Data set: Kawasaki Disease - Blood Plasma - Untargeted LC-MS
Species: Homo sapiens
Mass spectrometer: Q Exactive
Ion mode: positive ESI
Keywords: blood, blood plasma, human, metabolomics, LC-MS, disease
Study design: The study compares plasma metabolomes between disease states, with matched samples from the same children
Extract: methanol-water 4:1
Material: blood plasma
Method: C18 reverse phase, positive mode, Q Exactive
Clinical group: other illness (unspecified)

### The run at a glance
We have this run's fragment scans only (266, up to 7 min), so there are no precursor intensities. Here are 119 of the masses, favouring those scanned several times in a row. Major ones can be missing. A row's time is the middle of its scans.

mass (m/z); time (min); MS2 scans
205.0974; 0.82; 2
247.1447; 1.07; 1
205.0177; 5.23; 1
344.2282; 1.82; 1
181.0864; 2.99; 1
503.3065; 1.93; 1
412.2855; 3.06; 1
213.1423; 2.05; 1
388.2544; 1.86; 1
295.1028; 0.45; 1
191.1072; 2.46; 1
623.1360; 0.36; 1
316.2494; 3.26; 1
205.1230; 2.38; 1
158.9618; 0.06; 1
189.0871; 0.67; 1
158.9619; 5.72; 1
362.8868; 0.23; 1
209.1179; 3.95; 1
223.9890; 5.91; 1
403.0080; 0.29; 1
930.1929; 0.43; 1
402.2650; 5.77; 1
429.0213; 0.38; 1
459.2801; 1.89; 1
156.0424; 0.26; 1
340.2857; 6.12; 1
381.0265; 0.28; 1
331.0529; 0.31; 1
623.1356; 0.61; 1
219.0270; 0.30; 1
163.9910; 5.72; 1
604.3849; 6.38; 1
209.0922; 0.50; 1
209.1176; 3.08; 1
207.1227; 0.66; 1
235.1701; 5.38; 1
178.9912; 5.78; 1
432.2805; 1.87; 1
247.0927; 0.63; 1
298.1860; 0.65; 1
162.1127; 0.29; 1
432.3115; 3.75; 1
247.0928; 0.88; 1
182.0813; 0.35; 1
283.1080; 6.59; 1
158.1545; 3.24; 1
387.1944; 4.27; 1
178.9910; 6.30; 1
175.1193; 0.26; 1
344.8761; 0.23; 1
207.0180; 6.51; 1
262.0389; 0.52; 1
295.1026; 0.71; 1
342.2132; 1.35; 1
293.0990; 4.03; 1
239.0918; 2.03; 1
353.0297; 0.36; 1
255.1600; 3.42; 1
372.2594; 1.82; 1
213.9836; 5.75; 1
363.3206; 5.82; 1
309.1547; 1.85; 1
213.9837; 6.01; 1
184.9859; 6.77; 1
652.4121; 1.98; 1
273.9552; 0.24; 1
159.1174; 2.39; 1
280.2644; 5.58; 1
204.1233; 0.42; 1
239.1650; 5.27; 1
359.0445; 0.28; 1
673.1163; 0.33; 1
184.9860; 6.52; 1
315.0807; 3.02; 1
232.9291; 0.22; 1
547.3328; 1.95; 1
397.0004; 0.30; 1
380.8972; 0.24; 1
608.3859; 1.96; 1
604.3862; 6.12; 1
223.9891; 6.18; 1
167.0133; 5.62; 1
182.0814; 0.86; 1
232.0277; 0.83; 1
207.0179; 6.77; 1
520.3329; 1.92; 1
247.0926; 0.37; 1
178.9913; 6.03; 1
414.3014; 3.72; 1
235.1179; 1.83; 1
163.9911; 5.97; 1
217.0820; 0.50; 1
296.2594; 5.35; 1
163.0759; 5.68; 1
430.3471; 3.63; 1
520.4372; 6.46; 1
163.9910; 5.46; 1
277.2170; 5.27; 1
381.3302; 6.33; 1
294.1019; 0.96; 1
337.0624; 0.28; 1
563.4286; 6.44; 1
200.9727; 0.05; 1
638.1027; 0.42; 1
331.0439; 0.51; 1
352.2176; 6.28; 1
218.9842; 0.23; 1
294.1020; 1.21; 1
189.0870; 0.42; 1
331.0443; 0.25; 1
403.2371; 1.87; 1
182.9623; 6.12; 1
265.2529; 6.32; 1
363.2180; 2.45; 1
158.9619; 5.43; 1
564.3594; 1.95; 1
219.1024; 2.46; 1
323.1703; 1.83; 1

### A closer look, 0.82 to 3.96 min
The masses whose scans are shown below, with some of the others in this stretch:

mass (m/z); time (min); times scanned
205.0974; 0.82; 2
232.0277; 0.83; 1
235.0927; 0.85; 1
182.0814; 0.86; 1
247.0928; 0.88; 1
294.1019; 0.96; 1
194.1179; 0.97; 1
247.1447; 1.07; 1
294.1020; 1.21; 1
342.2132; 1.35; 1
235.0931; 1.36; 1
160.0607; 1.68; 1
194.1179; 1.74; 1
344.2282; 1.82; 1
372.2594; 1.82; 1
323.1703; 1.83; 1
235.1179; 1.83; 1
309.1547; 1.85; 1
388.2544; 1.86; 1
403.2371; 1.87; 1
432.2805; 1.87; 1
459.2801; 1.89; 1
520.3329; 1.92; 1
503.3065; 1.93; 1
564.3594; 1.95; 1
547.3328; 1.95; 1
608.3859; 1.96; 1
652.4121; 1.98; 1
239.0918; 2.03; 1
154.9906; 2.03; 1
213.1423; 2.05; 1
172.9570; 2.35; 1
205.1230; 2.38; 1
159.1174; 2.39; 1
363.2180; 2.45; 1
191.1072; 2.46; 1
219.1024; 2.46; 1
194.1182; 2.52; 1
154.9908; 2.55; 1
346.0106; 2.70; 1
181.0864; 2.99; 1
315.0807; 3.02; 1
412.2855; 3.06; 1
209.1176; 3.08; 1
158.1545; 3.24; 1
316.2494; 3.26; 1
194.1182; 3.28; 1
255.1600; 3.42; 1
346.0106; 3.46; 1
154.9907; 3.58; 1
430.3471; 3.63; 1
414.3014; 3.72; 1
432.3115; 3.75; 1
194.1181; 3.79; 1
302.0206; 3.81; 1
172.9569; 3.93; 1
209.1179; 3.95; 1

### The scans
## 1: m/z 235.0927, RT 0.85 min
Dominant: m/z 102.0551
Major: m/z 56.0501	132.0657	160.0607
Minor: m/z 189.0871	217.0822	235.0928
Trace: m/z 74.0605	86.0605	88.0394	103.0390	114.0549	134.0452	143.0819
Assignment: Likely Ethylenediaminetriacetic acid, O=C(O)CNCCN(CC(=O)O)CC(=O)O (C8H14N2O6, [M+H]+). (p = 0.71). Likely class: Carboxylic acids and derivatives.
Ranked candidates for C8H14N2O6 [M+H]+:
  Ethylenediaminetriacetic acid, O=C(O)CNCCN(CC(=O)O)CC(=O)O (71%)
  none of these (29%)
Peak formulas, by exact mass:
  235.0928 = precursor
  217.0822 = C8H13N2O5+
  189.0871 = C7H13N2O4+
  160.0607 = C6H10NO4+
  132.0657 = C5H10NO3+
  102.0551 = C4H8NO2+
  56.0501 = C3H6N+

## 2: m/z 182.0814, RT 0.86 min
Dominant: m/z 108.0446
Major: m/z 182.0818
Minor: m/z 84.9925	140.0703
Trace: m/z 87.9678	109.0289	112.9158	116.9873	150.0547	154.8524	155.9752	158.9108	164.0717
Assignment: [M+H]+ of C9H11NO3; best candidate, uncertain: N-(4-hydroxy-3-methoxyphenyl)acetamide, COc1cc(NC(C)=O)ccc1O. (p = 0.52).
Ranked candidates for C9H11NO3 [M+H]+:
  N-(4-hydroxy-3-methoxyphenyl)acetamide, COc1cc(NC(C)=O)ccc1O (52%)
  N-(3-hydroxy-4-methoxyphenyl)acetamide, COc1ccc(NC(C)=O)cc1O (9%)
  none of these (39%)
Peak formulas, by exact mass:
  182.0818 = precursor
  164.0717 = C9H10NO2+
  140.0703 = C7H10NO2+
  109.0289 = C6H5O2+
  108.0446 = C6H6NO+
  84.9925 = C3HO3+

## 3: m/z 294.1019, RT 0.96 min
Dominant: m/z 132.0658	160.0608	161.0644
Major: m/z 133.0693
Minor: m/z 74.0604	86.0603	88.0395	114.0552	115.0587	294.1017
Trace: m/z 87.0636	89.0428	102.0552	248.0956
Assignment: The ion is C10H17N2O8+. The selected precursor is its M+1 isotope peak.

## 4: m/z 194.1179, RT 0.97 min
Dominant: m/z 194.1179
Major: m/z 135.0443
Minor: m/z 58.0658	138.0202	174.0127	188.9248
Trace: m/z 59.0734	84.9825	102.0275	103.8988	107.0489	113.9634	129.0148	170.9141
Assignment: Ion C11H16NO2+, likely [M]+ of C11H16NO2; structure open. (p = 0.77).
Ranked candidates for C11H16NO2 [M]+:
  (4-carboxyphenyl)methyl-trimethylazanium, C[N+](C)(C)Cc1ccc(C(=O)O)cc1 (48%)
  (3-carboxyphenyl)methyl-trimethylazanium, C[N+](C)(C)Cc1cccc(C(=O)O)c1 (3%)
  none of these (49%)
Peak formulas, by exact mass:
  194.1179 = precursor
  135.0443 = C8H7O2+
  58.0658 = C3H8N+

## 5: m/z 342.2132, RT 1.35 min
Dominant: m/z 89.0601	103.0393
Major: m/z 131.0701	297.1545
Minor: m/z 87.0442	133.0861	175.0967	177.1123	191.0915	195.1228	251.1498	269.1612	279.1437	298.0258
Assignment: Tentatively CCOC(=O)COCCOCCOCCOCCOCCO or a related isomer (C14H28O8, [M+NH4]+). (p = 0.51).
Ranked candidates for C14H28O8 [M+NH4]+:
  CCOC(=O)COCCOCCOCCOCCOCCO (42%)
  none of these (58%)
Peak formulas, by exact mass:
  297.1545 = C12H25O8+
  279.1437 = C12H23O7+
  269.1612 = C11H25O7+
  251.1498 = C11H23O6+
  195.1228 = C8H19O5+
  177.1123 = C8H17O4+
  175.0967 = C8H15O4+
  133.0861 = C6H13O3+
  131.0701 = C6H11O3+
  103.0393 = C4H7O3+
  89.0601 = C4H9O2+
  87.0442 = C4H7O2+

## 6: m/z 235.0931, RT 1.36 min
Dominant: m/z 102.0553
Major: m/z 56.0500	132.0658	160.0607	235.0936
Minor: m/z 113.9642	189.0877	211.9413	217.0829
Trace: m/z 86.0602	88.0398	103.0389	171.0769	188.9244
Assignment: Likely Ethylenediaminetriacetic acid, O=C(O)CNCCN(CC(=O)O)CC(=O)O (C8H14N2O6, [M+H]+). (p = 0.71). Likely class: Carboxylic acids and derivatives.
Ranked candidates for C8H14N2O6 [M+H]+:
  Ethylenediaminetriacetic acid, O=C(O)CNCCN(CC(=O)O)CC(=O)O (71%)
  none of these (29%)
Peak formulas, by exact mass:
  235.0936 = precursor
  217.0829 = C8H13N2O5+
  189.0877 = C7H13N2O4+
  171.0769 = C7H11N2O3+
  160.0607 = C6H10NO4+
  132.0658 = C5H10NO3+
  103.0389 = C4H7O3+
  102.0553 = C4H8NO2+
  86.0602 = C4H8NO+
  56.0500 = C3H6N+

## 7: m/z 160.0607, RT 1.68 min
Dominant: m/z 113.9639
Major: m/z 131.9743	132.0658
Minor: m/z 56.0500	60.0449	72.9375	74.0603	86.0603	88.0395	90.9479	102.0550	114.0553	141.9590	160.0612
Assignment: Ion formula probably C6H10NO4+. Much of the strong signal is not assigned to this ion.

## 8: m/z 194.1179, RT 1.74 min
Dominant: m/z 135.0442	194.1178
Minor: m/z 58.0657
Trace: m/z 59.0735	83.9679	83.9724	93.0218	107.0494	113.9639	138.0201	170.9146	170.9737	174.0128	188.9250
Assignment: Ion C11H16NO2+, likely [M]+ of C11H16NO2; structure open. (p = 0.78).
Ranked candidates for C11H16NO2 [M]+:
  (4-carboxyphenyl)methyl-trimethylazanium, C[N+](C)(C)Cc1ccc(C(=O)O)cc1 (48%)
  (3-carboxyphenyl)methyl-trimethylazanium, C[N+](C)(C)Cc1cccc(C(=O)O)c1 (3%)
  none of these (49%)
Peak formulas, by exact mass:
  194.1178 = precursor
  135.0442 = C8H7O2+
  58.0657 = C3H8N+

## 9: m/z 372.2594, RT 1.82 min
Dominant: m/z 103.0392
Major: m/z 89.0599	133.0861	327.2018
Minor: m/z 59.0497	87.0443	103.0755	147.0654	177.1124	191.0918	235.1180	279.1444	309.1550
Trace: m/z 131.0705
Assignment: Ion C16H38NO8+, likely [M+NH4]+ of C16H34O8; structure open. (p = 0.83).
Ranked candidates for C16H34O8 [M+NH4]+:
  CCOCCOCCOCCOCCOCCOCCOCCO (13%)
  none of these (87%)
Peak formulas, by exact mass:
  327.2018 = C14H31O8+
  191.0918 = C8H15O5+
  177.1124 = C8H17O4+
  147.0654 = C6H11O4+
  133.0861 = C6H13O3+
  103.0755 = C5H11O2+
  103.0392 = C4H7O3+
  89.0599 = C4H9O2+
  87.0443 = C4H7O2+
  59.0497 = C3H7O+

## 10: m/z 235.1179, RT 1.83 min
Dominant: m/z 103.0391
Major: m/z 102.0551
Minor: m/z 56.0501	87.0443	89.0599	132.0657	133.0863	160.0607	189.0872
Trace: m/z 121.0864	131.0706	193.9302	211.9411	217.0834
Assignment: Ion formula probably C10H19O6+. (p = 0.77).
Ranked candidates:
  O=C1COCCOCCOCCOCCO1 as [M+H]+ (in silico) (11%)
  O=C(CO)OCCOCCOCCOCCO as [M+H-H2O]+ (3%)
  none of these (86%)
Peak formulas, by exact mass:
  133.0863 = C6H13O3+
  103.0391 = C4H7O3+
  89.0599 = C4H9O2+
  87.0443 = C4H7O2+

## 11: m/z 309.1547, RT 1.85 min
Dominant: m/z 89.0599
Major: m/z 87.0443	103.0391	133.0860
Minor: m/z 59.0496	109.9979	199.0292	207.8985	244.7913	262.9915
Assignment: Ion formula probably C13H25O8+. A better scan would help confirm this. (p = 0.77).
Peak formulas, by exact mass:
  133.0860 = C6H13O3+
  103.0391 = C4H7O3+
  89.0599 = C4H9O2+
  87.0443 = C4H7O2+
  59.0496 = C3H7O+

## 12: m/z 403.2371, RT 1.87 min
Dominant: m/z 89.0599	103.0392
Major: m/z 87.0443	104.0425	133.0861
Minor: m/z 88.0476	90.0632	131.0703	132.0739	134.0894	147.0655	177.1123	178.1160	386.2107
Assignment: Precursor loses NH3 to 386.2107. By mass alone: 103.0392 C4H7O3+, 89.0599 C4H9O2+, 87.0443 C4H7O2+. Commonly read as 89.0599 (polyethylene glycol unit), though other structures fit. Formula candidates: C18H35N4O4S+, score 0.13. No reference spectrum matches.

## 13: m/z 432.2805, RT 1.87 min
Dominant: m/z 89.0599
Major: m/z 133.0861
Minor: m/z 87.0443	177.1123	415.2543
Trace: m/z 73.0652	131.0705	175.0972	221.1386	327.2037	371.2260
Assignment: Likely Nonaethylene glycol, OCCOCCOCCOCCOCCOCCOCCOCCOCCO (C18H38O10, [M+NH4]+). (p = 0.88). Likely class: Organooxygen compounds.
Ranked candidates for C18H38O10 [M+NH4]+:
  Nonaethylene glycol, OCCOCCOCCOCCOCCOCCOCCOCCOCCO (88%)
  none of these (12%)
Peak formulas, by exact mass:
  415.2543 = C18H39O10+
  177.1123 = C8H17O4+
  133.0861 = C6H13O3+
  89.0599 = C4H9O2+
  87.0443 = C4H7O2+

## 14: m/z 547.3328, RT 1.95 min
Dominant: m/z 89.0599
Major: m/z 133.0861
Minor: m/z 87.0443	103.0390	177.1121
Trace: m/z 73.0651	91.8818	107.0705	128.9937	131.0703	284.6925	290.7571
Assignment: Likely dodecaethylene glycol, OCCOCCOCCOCCOCCOCCOCCOCCOCCOCCOCCOCCO (C24H50O13, [M+H]+). (p = 0.84). Likely class: Organooxygen compounds.
Ranked candidates for C24H50O13 [M+H]+:
  dodecaethylene glycol, OCCOCCOCCOCCOCCOCCOCCOCCOCCOCCOCCOCCO (84%)
  none of these (16%)
Peak formulas, by exact mass:
  177.1121 = C8H17O4+
  133.0861 = C6H13O3+
  103.0390 = C4H7O3+
  89.0599 = C4H9O2+
  87.0443 = C4H7O2+

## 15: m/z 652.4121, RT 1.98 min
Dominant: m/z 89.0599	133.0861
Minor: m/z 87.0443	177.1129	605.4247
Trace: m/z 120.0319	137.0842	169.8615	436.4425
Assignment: Likely HO-PEG14-OH, OCCOCCOCCOCCOCCOCCOCCOCCOCCOCCOCCOCCOCCOCCO (C28H58O15, [M+NH4]+). (p = 0.85). Likely class: Organooxygen compounds.
Ranked candidates for C28H58O15 [M+NH4]+:
  HO-PEG14-OH, OCCOCCOCCOCCOCCOCCOCCOCCOCCOCCOCCOCCOCCOCCO (85%)
  none of these (15%)
Peak formulas, by exact mass:
  177.1129 = C8H17O4+
  133.0861 = C6H13O3+
  89.0599 = C4H9O2+
  87.0443 = C4H7O2+

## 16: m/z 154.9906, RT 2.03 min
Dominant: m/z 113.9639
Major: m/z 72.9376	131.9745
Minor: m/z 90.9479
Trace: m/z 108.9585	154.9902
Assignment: Likely inorganic or metal-containing ion. (p = 0.80)

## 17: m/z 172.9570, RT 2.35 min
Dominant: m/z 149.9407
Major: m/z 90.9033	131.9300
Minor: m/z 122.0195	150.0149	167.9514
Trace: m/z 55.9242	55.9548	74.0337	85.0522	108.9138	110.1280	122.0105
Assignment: Likely inorganic or metal-containing ion. (p = 0.80)

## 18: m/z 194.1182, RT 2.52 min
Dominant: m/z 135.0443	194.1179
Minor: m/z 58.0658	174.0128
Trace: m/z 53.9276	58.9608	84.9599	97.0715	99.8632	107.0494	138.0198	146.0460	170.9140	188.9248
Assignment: Ion C11H16NO2+, likely [M]+ of C11H16NO2; structure open. (p = 0.78).
Ranked candidates for C11H16NO2 [M]+:
  (4-carboxyphenyl)methyl-trimethylazanium, C[N+](C)(C)Cc1ccc(C(=O)O)cc1 (48%)
  (3-carboxyphenyl)methyl-trimethylazanium, C[N+](C)(C)Cc1cccc(C(=O)O)c1 (3%)
  none of these (49%)
Peak formulas, by exact mass:
  194.1179 = precursor
  135.0443 = C8H7O2+
  58.0658 = C3H8N+

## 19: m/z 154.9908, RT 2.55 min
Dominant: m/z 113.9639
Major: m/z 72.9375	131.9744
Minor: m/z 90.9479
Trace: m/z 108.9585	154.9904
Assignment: Likely inorganic or metal-containing ion. (p = 0.80)

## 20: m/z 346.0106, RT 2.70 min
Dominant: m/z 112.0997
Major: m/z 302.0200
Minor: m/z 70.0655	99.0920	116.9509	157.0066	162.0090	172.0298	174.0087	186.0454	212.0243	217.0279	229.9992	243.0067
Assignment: Precursor loses CO2 to 302.0200. By mass alone: 99.0920 C5H11N2+, 70.0655 C4H8N+. Commonly read as 70.0655 (proline immonium), though other structures fit. No confident formula. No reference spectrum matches.

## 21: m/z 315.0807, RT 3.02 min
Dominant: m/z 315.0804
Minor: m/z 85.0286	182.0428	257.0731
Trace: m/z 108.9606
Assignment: Likely EDTA, O=C(O)CN(CCN(CC(=O)O)CC(=O)O)CC(=O)O (C10H16N2O8, [M+Na]+). (p = 0.86). Likely class: Carboxylic acids and derivatives.
Ranked candidates for C10H16N2O8 [M+Na]+:
  EDTA, O=C(O)CN(CCN(CC(=O)O)CC(=O)O)CC(=O)O (86%)
  none of these (14%)
Peak formulas, by exact mass:
  315.0804 = precursor
  182.0428 = C6H9NNaO4+
  85.0286 = C4H5O2+

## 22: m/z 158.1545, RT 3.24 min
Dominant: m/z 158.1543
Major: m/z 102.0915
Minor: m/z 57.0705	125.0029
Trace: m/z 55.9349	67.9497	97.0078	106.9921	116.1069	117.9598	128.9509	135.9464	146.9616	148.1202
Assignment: The ion is C9H20NO+. A better scan would help confirm this. (p = 0.98).
Peak formulas, by exact mass:
  158.1543 = precursor
  102.0915 = C5H12NO+
  57.0705 = C4H9+

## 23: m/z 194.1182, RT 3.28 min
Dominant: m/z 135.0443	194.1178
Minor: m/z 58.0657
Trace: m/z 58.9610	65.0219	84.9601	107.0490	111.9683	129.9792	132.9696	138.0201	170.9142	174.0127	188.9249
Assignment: Ion C11H16NO2+, likely [M]+ of C11H16NO2; structure open. A better scan would help confirm this. (p = 0.72).
Ranked candidates for C11H16NO2 [M]+:
  (4-carboxyphenyl)methyl-trimethylazanium, C[N+](C)(C)Cc1ccc(C(=O)O)cc1 (43%)
  (3-carboxyphenyl)methyl-trimethylazanium, C[N+](C)(C)Cc1cccc(C(=O)O)c1 (3%)
  none of these (54%)
Peak formulas, by exact mass:
  194.1178 = precursor
  135.0443 = C8H7O2+
  107.0490 = C7H7O+
  58.0657 = C3H8N+

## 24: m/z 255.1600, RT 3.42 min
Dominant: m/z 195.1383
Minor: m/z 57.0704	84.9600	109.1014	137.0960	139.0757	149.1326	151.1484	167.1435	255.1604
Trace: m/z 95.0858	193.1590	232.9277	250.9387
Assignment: Ion C14H23O4+, likely [M+H]+ of C14H22O4; structure open. (p = 0.89).
Peak formulas, by exact mass:
  255.1604 = precursor
  195.1383 = C12H19O2+
  193.1590 = C13H21O+
  167.1435 = C11H19O+
  151.1484 = C11H19+
  149.1326 = C11H17+
  139.0757 = C8H11O2+
  137.0960 = C9H13O+
  109.1014 = C8H13+
  95.0858 = C7H11+
  57.0704 = C4H9+

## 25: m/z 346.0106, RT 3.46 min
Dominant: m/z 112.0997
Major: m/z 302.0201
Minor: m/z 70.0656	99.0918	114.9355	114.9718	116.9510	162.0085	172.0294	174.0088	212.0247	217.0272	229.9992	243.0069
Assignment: Precursor loses CO2 to 302.0201. By mass alone: 99.0918 C5H11N2+, 70.0656 C4H8N+. Commonly read as 70.0656 (proline immonium), though other structures fit. No confident formula. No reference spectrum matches.

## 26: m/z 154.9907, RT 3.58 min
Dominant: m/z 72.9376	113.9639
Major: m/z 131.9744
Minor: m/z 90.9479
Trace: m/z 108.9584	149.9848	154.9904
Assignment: Likely inorganic or metal-containing ion. (p = 0.80)

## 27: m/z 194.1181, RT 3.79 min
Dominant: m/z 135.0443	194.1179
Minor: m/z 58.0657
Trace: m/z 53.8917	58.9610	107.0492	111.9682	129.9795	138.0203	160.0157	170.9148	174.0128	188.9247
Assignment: [M]+ of C11H16NO2; best candidate, uncertain: (4-carboxyphenyl)methyl-trimethylazanium, C[N+](C)(C)Cc1ccc(C(=O)O)cc1. (p = 0.58).
Ranked candidates for C11H16NO2 [M]+:
  (4-carboxyphenyl)methyl-trimethylazanium, C[N+](C)(C)Cc1ccc(C(=O)O)cc1 (58%)
  (3-carboxyphenyl)methyl-trimethylazanium, C[N+](C)(C)Cc1cccc(C(=O)O)c1 (6%)
  none of these (36%)
Peak formulas, by exact mass:
  194.1179 = precursor
  135.0443 = C8H7O2+
  107.0492 = C7H7O+
  58.0657 = C3H8N+

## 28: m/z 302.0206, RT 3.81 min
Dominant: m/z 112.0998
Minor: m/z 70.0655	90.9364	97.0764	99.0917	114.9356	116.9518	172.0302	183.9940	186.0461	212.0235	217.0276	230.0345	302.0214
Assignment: By mass alone: 99.0917 C5H11N2+, 97.0764 C5H9N2+, 70.0655 C4H8N+. Commonly read as 70.0655 (proline immonium), though other structures fit. No confident formula. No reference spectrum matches.

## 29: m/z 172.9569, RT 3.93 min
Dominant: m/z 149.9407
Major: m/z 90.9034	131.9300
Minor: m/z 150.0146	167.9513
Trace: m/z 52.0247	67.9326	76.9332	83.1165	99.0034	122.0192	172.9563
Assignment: Likely inorganic or metal-containing ion. (p = 0.80)

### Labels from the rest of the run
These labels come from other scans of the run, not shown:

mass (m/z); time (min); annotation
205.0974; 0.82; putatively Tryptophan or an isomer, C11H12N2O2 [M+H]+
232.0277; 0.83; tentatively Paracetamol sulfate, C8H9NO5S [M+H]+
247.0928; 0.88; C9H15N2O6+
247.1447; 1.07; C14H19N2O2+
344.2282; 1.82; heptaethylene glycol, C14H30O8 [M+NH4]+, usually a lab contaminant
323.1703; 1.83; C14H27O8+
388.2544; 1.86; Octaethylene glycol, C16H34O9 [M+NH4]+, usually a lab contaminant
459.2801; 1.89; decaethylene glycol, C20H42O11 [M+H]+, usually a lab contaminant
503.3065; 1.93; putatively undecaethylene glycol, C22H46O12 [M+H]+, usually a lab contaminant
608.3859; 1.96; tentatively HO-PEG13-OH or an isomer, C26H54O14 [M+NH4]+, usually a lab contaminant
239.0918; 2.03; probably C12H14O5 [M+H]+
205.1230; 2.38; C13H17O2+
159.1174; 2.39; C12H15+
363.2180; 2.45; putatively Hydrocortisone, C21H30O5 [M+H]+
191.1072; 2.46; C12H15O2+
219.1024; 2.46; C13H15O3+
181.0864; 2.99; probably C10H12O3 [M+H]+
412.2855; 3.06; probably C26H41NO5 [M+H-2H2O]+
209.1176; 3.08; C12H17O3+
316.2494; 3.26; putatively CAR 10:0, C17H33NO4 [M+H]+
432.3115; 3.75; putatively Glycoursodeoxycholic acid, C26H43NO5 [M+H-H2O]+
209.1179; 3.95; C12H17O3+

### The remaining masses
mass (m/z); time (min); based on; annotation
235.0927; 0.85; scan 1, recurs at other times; likely Ethylenediaminetriacetic acid, C8H14N2O6 [M+H]+ (perhaps background, or a peak's tail)
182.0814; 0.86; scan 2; tentatively N-(4-hydroxy-3-methoxyphenyl)acetamide, C9H11NO3 [M+H]+
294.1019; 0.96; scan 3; perhaps an isotope peak of C10H17N2O8+
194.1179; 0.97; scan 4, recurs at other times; probably C11H16NO2 [M]+ (perhaps background, or a peak's tail)
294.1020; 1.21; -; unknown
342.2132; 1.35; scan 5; tentatively CCOC(=O)COCCOCCOCCOCCOCCO or an isomer, C14H28O8 [M+NH4]+, usually a lab contaminant
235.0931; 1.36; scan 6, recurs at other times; likely Ethylenediaminetriacetic acid, C8H14N2O6 [M+H]+ (perhaps background, or a peak's tail)
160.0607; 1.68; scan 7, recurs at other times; tentatively C6H10NO4+ (the spectrum may be mixed) (perhaps background, or a peak's tail)
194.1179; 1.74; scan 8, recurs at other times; probably C11H16NO2 [M]+ (perhaps background, or a peak's tail)
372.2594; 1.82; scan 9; probably C16H34O8 [M+NH4]+
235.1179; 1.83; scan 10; tentatively C10H19O6+
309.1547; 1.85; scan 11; tentatively C13H25O8+
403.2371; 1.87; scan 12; unknown
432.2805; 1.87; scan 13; likely Nonaethylene glycol, C18H38O10 [M+NH4]+, usually a lab contaminant
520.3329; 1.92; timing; probably [M+NH4]+ of the molecule that gives 503.3065 (putatively undecaethylene glycol), usually a lab contaminant
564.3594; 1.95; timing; probably [M+NH4]+ of the molecule that gives 547.3328 (likely dodecaethylene glycol), usually a lab contaminant
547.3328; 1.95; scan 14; likely dodecaethylene glycol, C24H50O13 [M+H]+, usually a lab contaminant
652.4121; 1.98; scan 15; likely HO-PEG14-OH, C28H58O15 [M+NH4]+, usually a lab contaminant
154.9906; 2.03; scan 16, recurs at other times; probably an inorganic or metal-containing ion (perhaps background, or a peak's tail)
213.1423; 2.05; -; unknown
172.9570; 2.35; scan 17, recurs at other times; probably an inorganic or metal-containing ion (perhaps background, or a peak's tail)
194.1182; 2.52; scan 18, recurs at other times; probably C11H16NO2 [M]+ (perhaps background, or a peak's tail)
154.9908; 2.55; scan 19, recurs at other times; probably an inorganic or metal-containing ion (perhaps background, or a peak's tail)
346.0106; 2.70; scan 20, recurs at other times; unknown (perhaps background, or a peak's tail)
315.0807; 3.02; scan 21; likely EDTA, C10H16N2O8 [M+Na]+, usually a lab contaminant
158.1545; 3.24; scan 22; probably C9H20NO+
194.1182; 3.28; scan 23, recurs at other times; probably C11H16NO2 [M]+ (perhaps background, or a peak's tail)
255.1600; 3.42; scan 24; probably C14H22O4 [M+H]+
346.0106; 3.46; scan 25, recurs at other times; unknown (perhaps background, or a peak's tail)
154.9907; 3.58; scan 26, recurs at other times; probably an inorganic or metal-containing ion (perhaps background, or a peak's tail)
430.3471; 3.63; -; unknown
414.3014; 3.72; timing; probably [M+H-2H2O]+ of the molecule that gives 432.3115 (putatively Glycoursodeoxycholic acid)
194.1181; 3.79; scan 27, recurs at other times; tentatively (4-carboxyphenyl)methyl-trimethylazanium, C11H16NO2 [M]+, usually a lab contaminant (perhaps background, or a peak's tail)
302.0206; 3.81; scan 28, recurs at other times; unknown (perhaps background, or a peak's tail)
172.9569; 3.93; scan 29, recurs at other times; probably an inorganic or metal-containing ion (perhaps background, or a peak's tail)

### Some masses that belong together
- At 1.93 min, 2 masses probably come from one molecule, putatively undecaethylene glycol (C22H46O12), usually a lab contaminant: 503.3065 [M+H]+ and 520.3329 [M+NH4]+.
- At 1.95 min, 2 masses probably come from one molecule, likely dodecaethylene glycol (C24H50O13), usually a lab contaminant: 547.3328 [M+H]+ and 564.3594 [M+NH4]+.
- At 3.75 min, 2 masses probably come from one molecule, putatively Glycoursodeoxycholic acid (C26H43NO5): 432.3115 [M+H-H2O]+ and 414.3014 [M+H-2H2O]+.